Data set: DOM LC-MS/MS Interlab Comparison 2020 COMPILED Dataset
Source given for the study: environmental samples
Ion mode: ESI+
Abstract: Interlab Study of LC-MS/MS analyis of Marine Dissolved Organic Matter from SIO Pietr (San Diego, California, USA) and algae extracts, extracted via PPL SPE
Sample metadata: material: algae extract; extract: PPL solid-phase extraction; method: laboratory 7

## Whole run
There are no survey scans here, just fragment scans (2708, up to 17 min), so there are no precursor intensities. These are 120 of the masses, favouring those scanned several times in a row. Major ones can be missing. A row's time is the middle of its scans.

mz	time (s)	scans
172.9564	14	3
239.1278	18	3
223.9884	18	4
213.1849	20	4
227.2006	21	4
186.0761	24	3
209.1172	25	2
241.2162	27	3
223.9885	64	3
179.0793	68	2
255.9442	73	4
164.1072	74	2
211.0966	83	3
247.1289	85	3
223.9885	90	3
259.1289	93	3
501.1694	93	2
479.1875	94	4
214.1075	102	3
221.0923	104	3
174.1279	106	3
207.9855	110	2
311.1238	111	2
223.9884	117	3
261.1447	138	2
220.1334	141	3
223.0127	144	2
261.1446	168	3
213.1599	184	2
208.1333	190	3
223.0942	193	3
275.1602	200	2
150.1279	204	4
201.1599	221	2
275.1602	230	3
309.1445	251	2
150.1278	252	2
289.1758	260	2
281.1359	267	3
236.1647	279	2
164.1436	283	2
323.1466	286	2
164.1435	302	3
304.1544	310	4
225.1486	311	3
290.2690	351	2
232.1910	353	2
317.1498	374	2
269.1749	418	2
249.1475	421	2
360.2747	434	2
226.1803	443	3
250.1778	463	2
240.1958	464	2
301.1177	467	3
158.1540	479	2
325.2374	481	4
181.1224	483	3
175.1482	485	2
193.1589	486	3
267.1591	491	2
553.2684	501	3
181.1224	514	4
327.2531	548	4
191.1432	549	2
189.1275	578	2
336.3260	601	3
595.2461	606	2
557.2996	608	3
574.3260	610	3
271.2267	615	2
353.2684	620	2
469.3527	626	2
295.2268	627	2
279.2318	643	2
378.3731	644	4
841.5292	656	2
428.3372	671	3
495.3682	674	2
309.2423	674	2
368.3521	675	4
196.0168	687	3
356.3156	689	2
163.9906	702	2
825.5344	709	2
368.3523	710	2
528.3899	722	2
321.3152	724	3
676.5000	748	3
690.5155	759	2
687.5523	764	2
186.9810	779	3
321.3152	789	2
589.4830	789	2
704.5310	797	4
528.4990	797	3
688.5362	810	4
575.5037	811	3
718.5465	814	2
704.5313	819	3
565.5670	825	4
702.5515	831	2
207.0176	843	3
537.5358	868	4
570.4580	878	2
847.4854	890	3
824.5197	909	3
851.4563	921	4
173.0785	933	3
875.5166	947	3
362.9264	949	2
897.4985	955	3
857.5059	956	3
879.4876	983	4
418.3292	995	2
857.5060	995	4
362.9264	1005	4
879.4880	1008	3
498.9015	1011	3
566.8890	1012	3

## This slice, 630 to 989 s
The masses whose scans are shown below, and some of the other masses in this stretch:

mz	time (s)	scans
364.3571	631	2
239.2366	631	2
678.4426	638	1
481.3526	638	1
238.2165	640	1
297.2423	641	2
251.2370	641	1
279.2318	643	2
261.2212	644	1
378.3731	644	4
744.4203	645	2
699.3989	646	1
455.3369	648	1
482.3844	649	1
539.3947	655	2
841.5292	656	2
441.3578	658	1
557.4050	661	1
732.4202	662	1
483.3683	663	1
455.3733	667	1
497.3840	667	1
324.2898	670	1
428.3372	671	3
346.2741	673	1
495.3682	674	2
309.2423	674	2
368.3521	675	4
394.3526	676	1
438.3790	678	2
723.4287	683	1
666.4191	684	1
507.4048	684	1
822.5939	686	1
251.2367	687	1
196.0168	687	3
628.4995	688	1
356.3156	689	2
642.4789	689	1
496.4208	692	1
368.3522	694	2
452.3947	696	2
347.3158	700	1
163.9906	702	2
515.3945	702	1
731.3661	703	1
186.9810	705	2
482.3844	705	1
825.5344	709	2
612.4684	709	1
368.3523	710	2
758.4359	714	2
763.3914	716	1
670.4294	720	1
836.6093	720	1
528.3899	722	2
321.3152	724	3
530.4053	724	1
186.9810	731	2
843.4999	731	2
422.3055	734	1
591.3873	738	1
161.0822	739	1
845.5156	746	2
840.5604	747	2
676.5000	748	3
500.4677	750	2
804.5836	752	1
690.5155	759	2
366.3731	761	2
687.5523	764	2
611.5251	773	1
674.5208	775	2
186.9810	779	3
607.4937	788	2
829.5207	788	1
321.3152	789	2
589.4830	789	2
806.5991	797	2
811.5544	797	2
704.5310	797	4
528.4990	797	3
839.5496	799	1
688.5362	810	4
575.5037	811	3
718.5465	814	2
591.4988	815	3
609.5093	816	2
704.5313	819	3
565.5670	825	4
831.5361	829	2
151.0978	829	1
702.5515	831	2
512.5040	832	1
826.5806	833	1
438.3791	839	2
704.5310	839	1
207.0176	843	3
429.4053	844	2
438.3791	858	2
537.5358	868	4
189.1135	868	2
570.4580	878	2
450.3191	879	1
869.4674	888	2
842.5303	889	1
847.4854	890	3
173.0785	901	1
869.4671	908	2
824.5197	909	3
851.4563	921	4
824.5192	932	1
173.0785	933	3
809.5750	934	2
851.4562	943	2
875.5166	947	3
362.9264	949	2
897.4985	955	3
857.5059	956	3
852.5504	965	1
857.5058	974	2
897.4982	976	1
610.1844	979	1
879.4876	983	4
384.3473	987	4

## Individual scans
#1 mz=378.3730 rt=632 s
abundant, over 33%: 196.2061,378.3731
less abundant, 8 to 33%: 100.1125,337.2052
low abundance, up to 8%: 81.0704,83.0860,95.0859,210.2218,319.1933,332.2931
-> Composition C25H48NO+; not identified further.
Peak formulas, by exact mass: 81.0704: C6H9+; 83.0860: C6H11+; 95.0859: C7H11+; 100.1125: C6H14N+; 196.2061: C13H26N+; 210.2218: C14H28N+; 378.3731: C25H48NO+ precursor

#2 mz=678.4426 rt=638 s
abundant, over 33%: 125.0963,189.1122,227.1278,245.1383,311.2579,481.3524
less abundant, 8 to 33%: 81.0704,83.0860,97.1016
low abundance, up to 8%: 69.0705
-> Likely formula C34H60O12 ([M+NH4]+, ion C34H64NO12+).
Peak formulas, by exact mass: 69.0705: C5H9+; 81.0704: C6H9+; 83.0860: C6H11+; 97.1016: C7H13+; 125.0963: C8H13O+; 189.1122: C9H17O4+; 227.1278: C12H19O4+; 245.1383: C12H21O5+; 481.3524: C28H49O6+

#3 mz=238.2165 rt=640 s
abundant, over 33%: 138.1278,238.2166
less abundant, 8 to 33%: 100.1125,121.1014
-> Likely formula C15H27NO ([M+H]+, ion C15H28NO+).
Peak formulas, by exact mass: 100.1125: C6H14N+; 121.1014: C9H13+; 138.1278: C9H16N+; 238.2166: C15H28NO+ precursor

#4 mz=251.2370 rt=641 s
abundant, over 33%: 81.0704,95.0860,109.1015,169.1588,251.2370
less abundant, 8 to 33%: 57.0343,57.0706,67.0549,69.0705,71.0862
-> Composition C17H31O+; not identified further. Class: Organooxygen compounds.
Peak formulas, by exact mass: 57.0343: C3H5O+; 57.0706: C4H9+; 67.0549: C5H7+; 69.0705: C5H9+; 71.0862: C5H11+; 81.0704: C6H9+; 95.0860: C7H11+; 109.1015: C8H13+; 169.1588: C11H21O+; 251.2370: C17H31O+ precursor

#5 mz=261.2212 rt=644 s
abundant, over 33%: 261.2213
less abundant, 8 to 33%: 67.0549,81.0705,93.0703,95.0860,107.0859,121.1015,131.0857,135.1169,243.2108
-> Composition C18H29O+; not identified further.
Peak formulas, by exact mass: 67.0549: C5H7+; 81.0705: C6H9+; 93.0703: C7H9+; 95.0860: C7H11+; 107.0859: C8H11+; 121.1015: C9H13+; 131.0857: C10H11+; 135.1169: C10H15+; 243.2108: C18H27+; 261.2213: C18H29O+ precursor

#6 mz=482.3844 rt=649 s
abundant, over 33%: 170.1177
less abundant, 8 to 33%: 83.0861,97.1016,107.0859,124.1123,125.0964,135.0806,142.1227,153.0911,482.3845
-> Composition C28H52NO5+; not identified further. Another ion of the same compound would help confirm this.
Peak formulas, by exact mass: 83.0861: C6H11+; 97.1016: C7H13+; 107.0859: C8H11+; 124.1123: C8H14N+; 125.0964: C8H13O+; 135.0806: C9H11O+; 142.1227: C8H16NO+; 153.0911: C9H13O2+; 170.1177: C9H16NO2+; 482.3845: C28H52NO5+ precursor

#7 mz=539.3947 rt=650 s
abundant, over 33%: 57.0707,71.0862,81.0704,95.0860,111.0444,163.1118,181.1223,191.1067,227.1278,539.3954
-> Composition C31H55O7+; not identified further.
Peak formulas, by exact mass: 57.0707: C4H9+; 71.0862: C5H11+; 81.0704: C6H9+; 95.0860: C7H11+; 111.0444: C6H7O2+; 163.1118: C11H15O+; 181.1223: C11H17O2+; 191.1067: C12H15O2+; 227.1278: C12H19O4+; 539.3954: C31H55O7+ precursor

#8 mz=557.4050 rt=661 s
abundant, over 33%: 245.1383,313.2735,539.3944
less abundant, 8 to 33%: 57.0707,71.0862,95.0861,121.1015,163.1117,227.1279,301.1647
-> Likely formula C31H56O8 ([M+H]+, ion C31H57O8+).
Peak formulas, by exact mass: 57.0707: C4H9+; 71.0862: C5H11+; 95.0861: C7H11+; 121.1015: C9H13+; 163.1117: C11H15O+; 227.1279: C12H19O4+; 245.1383: C12H21O5+; 301.1647: C15H25O6+; 539.3944: C31H55O7+

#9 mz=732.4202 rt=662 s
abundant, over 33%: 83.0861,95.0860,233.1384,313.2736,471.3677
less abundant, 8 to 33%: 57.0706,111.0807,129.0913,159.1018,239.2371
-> By mass alone: 159.1018 C8H15O3+, 129.0913 C7H13O2+, 111.0807 C7H11O+, 95.0860 C7H11+, 83.0861 C6H11+.

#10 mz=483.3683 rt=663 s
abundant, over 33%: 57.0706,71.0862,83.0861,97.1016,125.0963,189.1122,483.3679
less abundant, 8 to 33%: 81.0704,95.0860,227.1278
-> Composition C28H51O6+; not identified further. Another ion of the same compound would help confirm this.
Peak formulas, by exact mass: 57.0706: C4H9+; 71.0862: C5H11+; 81.0704: C6H9+; 83.0861: C6H11+; 95.0860: C7H11+; 97.1016: C7H13+; 125.0963: C8H13O+; 189.1122: C9H17O4+; 227.1278: C12H19O4+; 483.3679: C28H51O6+ precursor

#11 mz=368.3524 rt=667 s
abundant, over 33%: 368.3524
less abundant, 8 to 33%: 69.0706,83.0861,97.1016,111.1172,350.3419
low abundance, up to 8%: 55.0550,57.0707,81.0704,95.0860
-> Composition C23H46NO2+; not identified further.
Peak formulas, by exact mass: 55.0550: C4H7+; 57.0707: C4H9+; 69.0706: C5H9+; 81.0704: C6H9+; 83.0861: C6H11+; 95.0860: C7H11+; 97.1016: C7H13+; 111.1172: C8H15+; 350.3419: C23H44NO+; 368.3524: C23H46NO2+ precursor

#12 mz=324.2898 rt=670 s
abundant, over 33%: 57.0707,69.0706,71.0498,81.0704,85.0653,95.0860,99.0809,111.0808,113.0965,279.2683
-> Composition C20H38NO2+; not identified further.
Peak formulas, by exact mass: 57.0707: C4H9+; 69.0706: C5H9+; 71.0498: C4H7O+; 81.0704: C6H9+; 85.0653: C5H9O+; 95.0860: C7H11+; 99.0809: C6H11O+; 111.0808: C7H11O+; 113.0965: C7H13O+; 279.2683: C19H35O+

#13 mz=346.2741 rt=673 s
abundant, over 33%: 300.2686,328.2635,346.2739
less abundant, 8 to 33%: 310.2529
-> Composition C22H36NO2+; not identified further.
Peak formulas, by exact mass: 300.2686: C21H34N+; 310.2529: C22H32N+; 328.2635: C22H34NO+; 346.2739: C22H36NO2+ precursor

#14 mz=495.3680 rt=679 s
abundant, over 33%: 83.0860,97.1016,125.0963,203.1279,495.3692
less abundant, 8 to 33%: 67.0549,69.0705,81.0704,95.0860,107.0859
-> Ion formula probably C29H51O6+.
Peak formulas, by exact mass: 67.0549: C5H7+; 69.0705: C5H9+; 81.0704: C6H9+; 83.0860: C6H11+; 95.0860: C7H11+; 97.1016: C7H13+; 107.0859: C8H11+; 125.0963: C8H13O+; 203.1279: C10H19O4+; 495.3692: C29H51O6+ precursor

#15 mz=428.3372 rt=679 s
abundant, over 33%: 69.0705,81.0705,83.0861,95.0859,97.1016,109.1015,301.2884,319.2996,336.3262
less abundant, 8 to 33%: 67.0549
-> Composition C24H46NO5+; not identified further.
Peak formulas, by exact mass: 67.0549: C5H7+; 69.0705: C5H9+; 81.0705: C6H9+; 83.0861: C6H11+; 95.0859: C7H11+; 97.1016: C7H13+; 109.1015: C8H13+; 319.2996: C22H39O+; 336.3262: C22H42NO+

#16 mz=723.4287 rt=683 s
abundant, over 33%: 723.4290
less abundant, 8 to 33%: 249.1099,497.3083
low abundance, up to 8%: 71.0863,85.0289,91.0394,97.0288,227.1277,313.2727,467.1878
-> Likely formula C37H64O12 ([M+Na]+, ion C37H64NaO12+).

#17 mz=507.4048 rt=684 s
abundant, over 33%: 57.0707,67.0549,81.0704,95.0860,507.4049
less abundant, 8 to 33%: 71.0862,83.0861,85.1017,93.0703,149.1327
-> Ion formula probably C31H55O5+.
Peak formulas, by exact mass: 57.0707: C4H9+; 67.0549: C5H7+; 71.0862: C5H11+; 81.0704: C6H9+; 83.0861: C6H11+; 85.1017: C6H13+; 93.0703: C7H9+; 95.0860: C7H11+; 149.1327: C11H17+; 507.4049: C31H55O5+ precursor

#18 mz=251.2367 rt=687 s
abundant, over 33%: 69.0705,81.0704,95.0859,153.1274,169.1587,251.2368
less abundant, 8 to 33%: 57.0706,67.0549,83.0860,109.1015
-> Likely formula C17H30O ([M+H]+, ion C17H31O+). Class: Organooxygen compounds.
Chance of each structure for C17H30O [M+H]+: CCCCCCCCC(=O)C=CC1CCCCC1 (in silico), p=0.11; other, p=0.89
Peak formulas, by exact mass: 57.0706: C4H9+; 67.0549: C5H7+; 69.0705: C5H9+; 81.0704: C6H9+; 83.0860: C6H11+; 95.0859: C7H11+; 109.1015: C8H13+; 153.1274: C10H17O+; 169.1587: C11H21O+; 251.2368: C17H31O+ precursor

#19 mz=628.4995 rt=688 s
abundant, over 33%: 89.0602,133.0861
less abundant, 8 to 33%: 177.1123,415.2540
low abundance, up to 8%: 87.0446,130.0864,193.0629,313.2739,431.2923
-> Likely formula C32H66O10 ([M+NH4]+, ion C32H70NO10+).
Chance of each structure for C32H66O10 [M+NH4]+: CCCCCCCCCCCCCCOCCOCCOCCOCCOCCOCCOCCOCCOCCO, p=0.50; other, p=0.50
Peak formulas, by exact mass: 87.0446: C4H7O2+; 89.0602: C4H9O2+; 133.0861: C6H13O3+; 177.1123: C8H17O4+; 313.2739: C19H37O3+; 415.2540: C18H39O10+

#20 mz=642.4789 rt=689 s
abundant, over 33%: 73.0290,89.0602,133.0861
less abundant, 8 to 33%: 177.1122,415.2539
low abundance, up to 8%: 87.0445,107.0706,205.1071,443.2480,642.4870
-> Likely formula C32H64O11 ([M+NH4]+, ion C32H68NO11+).
Chance of each structure for C32H64O11 [M+NH4]+: CCCCCCCCCCCCCOCCOCCOCCOCCOCCOCCOCCOCCOCCOC=O (in silico), p=0.15; CCCCCCCCCCCCCOCCOCCOCCOCCOCCOCCOCCOCCOCCC(=O)O, p=0.05; other, p=0.80
Peak formulas, by exact mass: 73.0290: C3H5O2+; 87.0445: C4H7O2+; 89.0602: C4H9O2+; 107.0706: C4H11O3+; 133.0861: C6H13O3+; 177.1122: C8H17O4+; 205.1071: C9H17O5+; 415.2539: C18H39O10+; 642.4870: C32H68NO11+ precursor

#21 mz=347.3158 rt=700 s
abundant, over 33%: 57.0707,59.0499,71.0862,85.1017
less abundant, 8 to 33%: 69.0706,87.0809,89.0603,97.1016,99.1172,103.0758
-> Likely formula C20H42O4 ([M+H]+, ion C20H43O4+). Class: Organooxygen compounds.
Peak formulas, by exact mass: 57.0707: C4H9+; 59.0499: C3H7O+; 69.0706: C5H9+; 71.0862: C5H11+; 85.1017: C6H13+; 87.0809: C5H11O+; 97.1016: C7H13+; 99.1172: C7H15+; 103.0758: C5H11O2+

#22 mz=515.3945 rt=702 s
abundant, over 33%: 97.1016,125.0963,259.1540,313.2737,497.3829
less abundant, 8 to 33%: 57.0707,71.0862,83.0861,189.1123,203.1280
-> Likely formula C29H54O7 ([M+H]+, ion C29H55O7+). Class: Glycerolipids.
Chance of each structure for C29H54O7 [M+H]+: CCCCCCCCCCCCCCCC(=O)OCC(CO)OC(=O)CCCCCCCC(=O)OC (in silico), p=0.06; CCCCCCCCCCCCCCCC(=O)OC(CO)COC(=O)CCCCCCCC(=O)OC (in silico), p=0.05; other, p=0.89
Peak formulas, by exact mass: 57.0707: C4H9+; 71.0862: C5H11+; 83.0861: C6H11+; 97.1016: C7H13+; 125.0963: C8H13O+; 189.1123: C9H17O4+; 203.1280: C10H19O4+; 259.1540: C13H23O5+; 313.2737: C19H37O3+

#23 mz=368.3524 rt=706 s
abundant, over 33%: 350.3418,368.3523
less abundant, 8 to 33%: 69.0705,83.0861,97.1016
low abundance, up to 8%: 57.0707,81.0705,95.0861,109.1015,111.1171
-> Composition C23H46NO2+; not identified further. Class: Fatty Acyls.
Peak formulas, by exact mass: 57.0707: C4H9+; 69.0705: C5H9+; 81.0705: C6H9+; 83.0861: C6H11+; 95.0861: C7H11+; 97.1016: C7H13+; 109.1015: C8H13+; 111.1171: C8H15+; 350.3418: C23H44NO+; 368.3523: C23H46NO2+ precursor

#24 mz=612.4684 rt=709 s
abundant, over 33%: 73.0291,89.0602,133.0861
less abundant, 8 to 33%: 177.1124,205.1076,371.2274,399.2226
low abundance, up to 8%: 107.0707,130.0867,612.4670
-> Likely formula C31H62O10 ([M+NH4]+, ion C31H66NO10+).
Peak formulas, by exact mass: 73.0291: C3H5O2+; 89.0602: C4H9O2+; 107.0707: C4H11O3+; 133.0861: C6H13O3+; 177.1124: C8H17O4+; 205.1076: C9H17O5+; 399.2226: C17H35O10+; 612.4670: C31H66NO10+ precursor

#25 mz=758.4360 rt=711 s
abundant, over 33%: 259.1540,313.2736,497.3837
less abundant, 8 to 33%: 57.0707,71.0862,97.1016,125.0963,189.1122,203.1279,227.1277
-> Likely formula C35H64O14S ([M+NH4]+, ion C35H68NO14S+). Class: Glycerolipids.
Peak formulas, by exact mass: 57.0707: C4H9+; 71.0862: C5H11+; 97.1016: C7H13+; 125.0963: C8H13O+; 189.1122: C9H17O4+; 203.1279: C10H19O4+; 227.1277: C12H19O4+; 259.1540: C13H23O5+

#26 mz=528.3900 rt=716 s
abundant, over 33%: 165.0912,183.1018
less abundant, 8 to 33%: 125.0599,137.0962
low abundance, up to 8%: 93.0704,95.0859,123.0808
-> Likely formula C29H50O7 ([M+NH4]+, ion C29H54NO7+).
Peak formulas, by exact mass: 93.0704: C7H9+; 95.0859: C7H11+; 123.0808: C8H11O+; 125.0599: C7H9O2+; 137.0962: C9H13O+; 165.0912: C10H13O2+; 183.1018: C10H15O3+

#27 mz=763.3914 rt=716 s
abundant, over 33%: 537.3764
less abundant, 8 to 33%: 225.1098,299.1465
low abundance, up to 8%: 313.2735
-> Appears at about the same time as scan 25, and the two masses fit one molecule, C35H64O14S, as [M+NH4]+ there and [M+Na]+ here. Tentatively the lipid SQDG 26:1;O2 (C35H64O14S, [M+Na]+).
Peak formulas, by exact mass: 225.1098: C10H18NaO4+

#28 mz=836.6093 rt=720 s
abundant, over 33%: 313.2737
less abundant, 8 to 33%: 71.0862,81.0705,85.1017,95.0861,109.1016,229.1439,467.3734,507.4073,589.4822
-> Likely formula C44H82O13 ([M+NH4]+, ion C44H86NO13+).
Peak formulas, by exact mass: 71.0862: C5H11+; 81.0705: C6H9+; 85.1017: C6H13+; 95.0861: C7H11+; 109.1016: C8H13+; 229.1439: C12H21O4+; 313.2737: C19H37O3+; 467.3734: C28H51O5+

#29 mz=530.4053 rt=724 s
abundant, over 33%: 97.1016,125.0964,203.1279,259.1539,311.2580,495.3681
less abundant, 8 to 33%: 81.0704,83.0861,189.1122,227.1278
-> Likely formula C29H52O7 ([M+NH4]+, ion C29H56NO7+). Class: Glycerolipids.
Peak formulas, by exact mass: 81.0704: C6H9+; 83.0861: C6H11+; 97.1016: C7H13+; 125.0964: C8H13O+; 189.1122: C9H17O4+; 203.1279: C10H19O4+; 227.1278: C12H19O4+; 259.1539: C13H23O5+; 311.2580: C19H35O3+; 495.3681: C29H51O6+

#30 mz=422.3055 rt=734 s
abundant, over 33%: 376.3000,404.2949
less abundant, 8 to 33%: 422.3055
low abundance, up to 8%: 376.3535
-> Composition C28H40NO2+; not identified further.
Peak formulas, by exact mass: 376.3000: C27H38N+; 404.2949: C28H38NO+; 422.3055: C28H40NO2+ precursor

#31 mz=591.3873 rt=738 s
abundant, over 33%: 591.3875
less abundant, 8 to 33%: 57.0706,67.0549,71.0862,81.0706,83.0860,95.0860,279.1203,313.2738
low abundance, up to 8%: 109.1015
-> Likely formula C32H56O8 ([M+Na]+, ion C32H56NaO8+). Another ion of the same compound would help confirm this.
Peak formulas, by exact mass: 57.0706: C4H9+; 67.0549: C5H7+; 71.0862: C5H11+; 81.0706: C6H9+; 83.0860: C6H11+; 95.0860: C7H11+; 109.1015: C8H13+; 279.1203: C13H20NaO5+; 313.2738: C19H37O3+; 591.3875: C32H56NaO8+ precursor

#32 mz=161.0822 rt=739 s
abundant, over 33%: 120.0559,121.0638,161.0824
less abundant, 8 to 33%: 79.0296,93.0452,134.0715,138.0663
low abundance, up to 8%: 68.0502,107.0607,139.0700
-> Composition C8H9N4+; not identified further.
Peak formulas, by exact mass: 68.0502: C4H6N+; 79.0296: C4H3N2+; 93.0452: C5H5N2+; 107.0607: C6H7N2+; 120.0559: C6H6N3+; 121.0638: C6H7N3+•; 134.0715: C7H8N3+; 161.0824: C8H9N4+ precursor

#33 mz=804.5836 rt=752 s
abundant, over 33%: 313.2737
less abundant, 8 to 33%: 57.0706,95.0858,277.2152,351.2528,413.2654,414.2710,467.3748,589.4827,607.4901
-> By mass alone: 95.0858 C7H11+.

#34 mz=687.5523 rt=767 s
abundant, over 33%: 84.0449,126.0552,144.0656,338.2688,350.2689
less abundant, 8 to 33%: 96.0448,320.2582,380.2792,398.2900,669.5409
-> Likely formula C38H74N2O8 ([M+H]+, ion C38H75N2O8+).
Chance of each structure for C38H74N2O8 [M+H]+: CC(C)CCCCCCCCCCC(O)CC(=O)NC1C(O)OC(CO)C(O)C1NC(=O)CC(O)CCCCCCCCCCC(C)C (in silico), p=0.06; CCCCCCCCCCCCCC(O)CC(=O)NC1C(O)OC(CO)C(O)C1NC(=O)CC(O)CCCCCCCCCCCCC (in silico), p=0.05; other, p=0.89
Peak formulas, by exact mass: 84.0449: C4H6NO+; 96.0448: C5H6NO+; 126.0552: C6H8NO2+; 144.0656: C6H10NO3+; 350.2689: C21H36NO3+; 398.2900: C22H40NO5+

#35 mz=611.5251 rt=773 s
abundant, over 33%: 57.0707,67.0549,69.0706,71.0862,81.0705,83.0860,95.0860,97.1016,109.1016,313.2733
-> Ion formula probably C37H71O6+.
Peak formulas, by exact mass: 57.0707: C4H9+; 67.0549: C5H7+; 69.0706: C5H9+; 71.0862: C5H11+; 81.0705: C6H9+; 83.0860: C6H11+; 95.0860: C7H11+; 97.1016: C7H13+; 109.1016: C8H13+

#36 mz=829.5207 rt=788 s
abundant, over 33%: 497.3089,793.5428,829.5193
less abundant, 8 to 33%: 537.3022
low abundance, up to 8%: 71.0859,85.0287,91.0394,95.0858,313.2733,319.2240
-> By mass alone: 95.0858 C7H11+, 91.0394 C3H7O3+, 71.0859 C5H11+.

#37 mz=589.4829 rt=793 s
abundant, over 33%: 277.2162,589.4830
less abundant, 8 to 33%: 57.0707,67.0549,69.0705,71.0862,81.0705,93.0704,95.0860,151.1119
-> Ion formula probably C37H65O5+.
Peak formulas, by exact mass: 57.0707: C4H9+; 67.0549: C5H7+; 69.0705: C5H9+; 71.0862: C5H11+; 81.0705: C6H9+; 93.0704: C7H9+; 95.0860: C7H11+; 151.1119: C10H15O+; 277.2162: C18H29O2+; 589.4830: C37H65O5+ precursor

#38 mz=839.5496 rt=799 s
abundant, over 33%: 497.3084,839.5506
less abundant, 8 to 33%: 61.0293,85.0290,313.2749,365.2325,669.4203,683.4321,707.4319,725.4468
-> By mass alone: 85.0290 C4H5O2+.

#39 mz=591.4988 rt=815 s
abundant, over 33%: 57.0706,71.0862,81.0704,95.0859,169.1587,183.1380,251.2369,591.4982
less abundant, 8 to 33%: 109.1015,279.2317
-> Ion formula probably C37H67O5+.
Peak formulas, by exact mass: 57.0706: C4H9+; 71.0862: C5H11+; 81.0704: C6H9+; 95.0859: C7H11+; 109.1015: C8H13+; 169.1587: C11H21O+; 183.1380: C11H19O2+; 251.2369: C17H31O+; 591.4982: C37H67O5+ precursor

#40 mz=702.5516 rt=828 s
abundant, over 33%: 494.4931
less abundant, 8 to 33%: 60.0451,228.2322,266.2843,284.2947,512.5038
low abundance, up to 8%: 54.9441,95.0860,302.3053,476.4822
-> Likely formula C39H75NO9 ([M+H]+, ion C39H76NO9+). Class: Sphingolipids.
Peak formulas, by exact mass: 60.0451: C2H6NO+; 95.0860: C7H11+; 228.2322: C14H30NO+; 266.2843: C18H36N+; 284.2947: C18H38NO+; 302.3053: C18H40NO2+; 494.4931: C32H64NO2+; 512.5038: C32H66NO3+

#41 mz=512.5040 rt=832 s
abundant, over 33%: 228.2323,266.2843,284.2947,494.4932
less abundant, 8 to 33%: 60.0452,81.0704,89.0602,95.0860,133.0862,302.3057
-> Tentatively the lipid Cer 32:0;O2 (C32H65NO3, [M+H]+).
Peak formulas, by exact mass: 60.0452: C2H6NO+; 81.0704: C6H9+; 95.0860: C7H11+; 228.2323: C14H30NO+; 266.2843: C18H36N+; 284.2947: C18H38NO+; 302.3057: C18H40NO2+; 494.4932: C32H64NO2+

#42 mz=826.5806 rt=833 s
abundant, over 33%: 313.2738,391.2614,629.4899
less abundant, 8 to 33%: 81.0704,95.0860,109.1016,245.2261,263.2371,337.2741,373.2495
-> Ion formula probably C42H85NO12P+.
Chance of each structure for C42H81O12P [M+NH4]+: CCCCCCCCCCCCCCCC(=O)OCC(COP(=O)(O)CC1OC(OC)C(O)C(O)C1O)OC(=O)CCCCCCCCCCCCCCC, p=0.14; CCCCCCCCCCCCCCCC(=O)OCC(COP(=O)(O)CC1C(O)C(O)C(O)C(O)C1O)OC(=O)CCCCCCCCCCCCCCC, p=0.04; CCCCCCCCCCCCCCCC(=O)OCC(COP(C)(=O)OC1C(O)C(O)C(O)C(O)C1O)OC(=O)CCCCCCCCCCCCCCC, p=0.04; other, p=0.78
Peak formulas, by exact mass: 81.0704: C6H9+; 95.0860: C7H11+; 109.1016: C8H13+; 245.2261: C18H29+; 263.2371: C18H31O+; 313.2738: C19H37O3+; 337.2741: C21H37O3+; 391.2614: C20H40O5P+

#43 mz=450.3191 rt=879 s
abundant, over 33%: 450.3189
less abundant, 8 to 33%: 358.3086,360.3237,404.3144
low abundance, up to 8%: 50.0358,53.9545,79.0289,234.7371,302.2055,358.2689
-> Ion formula probably C24H45NNaO5+.
Peak formulas, by exact mass: 358.3086: C22H41NNaO+; 360.3237: C22H43NNaO+; 404.3144: C23H43NNaO3+; 450.3189: C24H45NNaO5+ precursor

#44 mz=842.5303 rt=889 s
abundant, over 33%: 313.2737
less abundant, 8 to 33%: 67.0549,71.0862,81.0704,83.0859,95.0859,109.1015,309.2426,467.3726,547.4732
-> By mass alone: 109.1015 C8H13+, 95.0859 C7H11+, 83.0859 C6H11+, 81.0704 C6H9+, 71.0862 C5H11+, 67.0549 C5H7+.

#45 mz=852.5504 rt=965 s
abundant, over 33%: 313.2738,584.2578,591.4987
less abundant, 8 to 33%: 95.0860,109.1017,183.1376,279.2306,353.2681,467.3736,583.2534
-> By mass alone: 109.1017 C8H13+, 95.0860 C7H11+.

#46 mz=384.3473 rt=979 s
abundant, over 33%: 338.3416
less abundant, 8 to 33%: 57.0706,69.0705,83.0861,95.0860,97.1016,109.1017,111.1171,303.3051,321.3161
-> Likely formula C23H45NO3 ([M+H]+, ion C23H46NO3+).
Chance of each structure for C23H45NO3 [M+H]+: 23-amino-23-oxotricosanoic acid, NC(=O)CCCCCCCCCCCCCCCCCCCCCC(=O)O, p=0.14; other, p=0.86
Peak formulas, by exact mass: 57.0706: C4H9+; 69.0705: C5H9+; 83.0861: C6H11+; 95.0860: C7H11+; 97.1016: C7H13+; 109.1017: C8H13+; 111.1171: C8H15+; 303.3051: C22H39+; 321.3161: C22H41O+

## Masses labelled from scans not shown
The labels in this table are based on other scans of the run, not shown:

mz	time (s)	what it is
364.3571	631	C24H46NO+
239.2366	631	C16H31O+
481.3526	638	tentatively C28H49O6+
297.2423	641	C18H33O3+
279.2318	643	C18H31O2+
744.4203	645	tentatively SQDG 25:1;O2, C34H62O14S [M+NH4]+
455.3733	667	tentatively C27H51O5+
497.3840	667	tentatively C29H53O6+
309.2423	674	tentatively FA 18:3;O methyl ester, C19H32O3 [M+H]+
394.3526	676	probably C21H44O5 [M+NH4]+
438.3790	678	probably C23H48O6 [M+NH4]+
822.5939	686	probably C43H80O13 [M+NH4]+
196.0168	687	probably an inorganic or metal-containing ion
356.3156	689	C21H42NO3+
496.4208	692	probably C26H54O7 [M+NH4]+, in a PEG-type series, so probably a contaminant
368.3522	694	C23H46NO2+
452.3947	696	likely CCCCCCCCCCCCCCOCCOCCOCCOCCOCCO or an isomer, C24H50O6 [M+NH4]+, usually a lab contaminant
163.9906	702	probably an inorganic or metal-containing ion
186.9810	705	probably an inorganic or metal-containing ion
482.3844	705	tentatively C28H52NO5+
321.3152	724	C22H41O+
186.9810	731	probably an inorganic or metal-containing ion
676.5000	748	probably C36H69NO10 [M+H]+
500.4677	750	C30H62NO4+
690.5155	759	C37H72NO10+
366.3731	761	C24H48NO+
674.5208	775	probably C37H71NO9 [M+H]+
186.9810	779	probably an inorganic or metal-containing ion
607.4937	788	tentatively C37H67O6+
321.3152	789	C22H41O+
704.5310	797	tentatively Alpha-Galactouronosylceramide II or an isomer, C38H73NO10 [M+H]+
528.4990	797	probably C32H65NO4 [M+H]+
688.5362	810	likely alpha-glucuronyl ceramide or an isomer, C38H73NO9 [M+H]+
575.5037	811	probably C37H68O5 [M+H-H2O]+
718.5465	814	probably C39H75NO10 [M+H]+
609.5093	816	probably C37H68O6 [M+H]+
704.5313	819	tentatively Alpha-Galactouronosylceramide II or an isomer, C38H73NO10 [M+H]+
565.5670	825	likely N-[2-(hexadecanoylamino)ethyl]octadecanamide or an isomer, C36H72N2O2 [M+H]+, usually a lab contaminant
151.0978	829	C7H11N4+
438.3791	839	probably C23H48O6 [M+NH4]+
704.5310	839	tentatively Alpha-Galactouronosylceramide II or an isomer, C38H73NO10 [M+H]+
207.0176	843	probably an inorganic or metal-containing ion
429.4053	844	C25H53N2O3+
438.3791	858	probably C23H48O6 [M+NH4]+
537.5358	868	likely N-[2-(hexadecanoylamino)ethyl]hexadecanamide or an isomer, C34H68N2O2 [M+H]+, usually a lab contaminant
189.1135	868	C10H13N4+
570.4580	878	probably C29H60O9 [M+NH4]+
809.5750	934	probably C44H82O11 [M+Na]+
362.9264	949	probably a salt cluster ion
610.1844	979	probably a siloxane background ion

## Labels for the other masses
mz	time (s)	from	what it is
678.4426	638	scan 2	probably C34H60O12 [M+NH4]+
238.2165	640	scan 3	probably C15H27NO [M+H]+
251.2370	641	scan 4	C17H31O+
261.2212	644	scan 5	C18H29O+
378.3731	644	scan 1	C25H48NO+
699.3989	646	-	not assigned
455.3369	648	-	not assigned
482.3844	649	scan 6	probably C28H52NO5+
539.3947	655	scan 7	C31H55O7+
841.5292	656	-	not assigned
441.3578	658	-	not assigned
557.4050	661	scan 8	probably C31H56O8 [M+H]+
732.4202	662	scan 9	not assigned
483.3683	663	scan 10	probably C28H51O6+
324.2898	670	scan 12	C20H38NO2+
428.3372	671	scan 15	C24H46NO5+
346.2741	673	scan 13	C22H36NO2+
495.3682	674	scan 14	tentatively C29H51O6+
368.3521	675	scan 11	C23H46NO2+
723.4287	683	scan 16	probably C37H64O12 [M+Na]+
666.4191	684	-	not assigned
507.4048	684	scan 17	tentatively C31H55O5+
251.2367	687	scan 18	probably C17H30O [M+H]+
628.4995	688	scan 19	probably C32H66O10 [M+NH4]+, in a PEG-type series, so probably a contaminant
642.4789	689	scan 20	probably C32H64O11 [M+NH4]+
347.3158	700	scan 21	probably C20H42O4 [M+H]+
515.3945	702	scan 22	probably C29H54O7 [M+H]+
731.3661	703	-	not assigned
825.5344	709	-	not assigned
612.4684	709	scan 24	probably C31H62O10 [M+NH4]+
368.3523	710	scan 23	C23H46NO2+
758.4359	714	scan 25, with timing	probably [M+NH4]+ of the molecule that gives 763.3914 (tentatively SQDG 26:1;O2)
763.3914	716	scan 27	tentatively SQDG 26:1;O2, C35H64O14S [M+Na]+
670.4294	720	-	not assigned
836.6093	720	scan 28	probably C44H82O13 [M+NH4]+
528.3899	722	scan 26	probably C29H50O7 [M+NH4]+
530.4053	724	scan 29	probably C29H52O7 [M+NH4]+
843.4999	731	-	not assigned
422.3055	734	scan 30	C28H40NO2+
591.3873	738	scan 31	probably C32H56O8 [M+Na]+
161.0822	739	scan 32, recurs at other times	C8H9N4+ (perhaps background, or a peak's tail)
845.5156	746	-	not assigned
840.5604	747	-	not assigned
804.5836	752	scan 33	not assigned
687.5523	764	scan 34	probably C38H74N2O8 [M+H]+
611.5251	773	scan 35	tentatively C37H71O6+
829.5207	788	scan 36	not assigned
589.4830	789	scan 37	tentatively C37H65O5+
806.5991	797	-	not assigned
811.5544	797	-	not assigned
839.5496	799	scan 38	not assigned
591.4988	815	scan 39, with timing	probably [M+H-H2O]+ of the molecule that gives 609.5093 (C37H68O6)
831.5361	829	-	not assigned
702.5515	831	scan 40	probably C39H75NO9 [M+H]+
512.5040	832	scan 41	tentatively Cer 32:0;O2, C32H65NO3 [M+H]+
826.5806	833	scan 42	tentatively C42H85NO12P+
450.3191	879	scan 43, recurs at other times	tentatively C24H45NNaO5+ (perhaps background, or a peak's tail)
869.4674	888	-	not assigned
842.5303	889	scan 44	not assigned
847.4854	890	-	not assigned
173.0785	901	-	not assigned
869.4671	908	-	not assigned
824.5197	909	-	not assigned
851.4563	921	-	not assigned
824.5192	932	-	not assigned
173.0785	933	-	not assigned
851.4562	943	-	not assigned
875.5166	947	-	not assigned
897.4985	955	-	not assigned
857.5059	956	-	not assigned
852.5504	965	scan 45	not assigned
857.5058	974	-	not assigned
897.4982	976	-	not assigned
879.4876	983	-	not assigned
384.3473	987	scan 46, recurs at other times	probably C23H45NO3 [M+H]+ (perhaps background, or a peak's tail)

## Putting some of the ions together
- At 716 s, 2 masses probably come from one molecule, tentatively SQDG 26:1;O2 (C35H64O14S): 763.3914 [M+Na]+ and 758.4359 [M+NH4]+.
- At 816 s, 2 masses probably come from one molecule, C37H68O6: 609.5093 [M+H]+ and 591.4988 [M+H-H2O]+.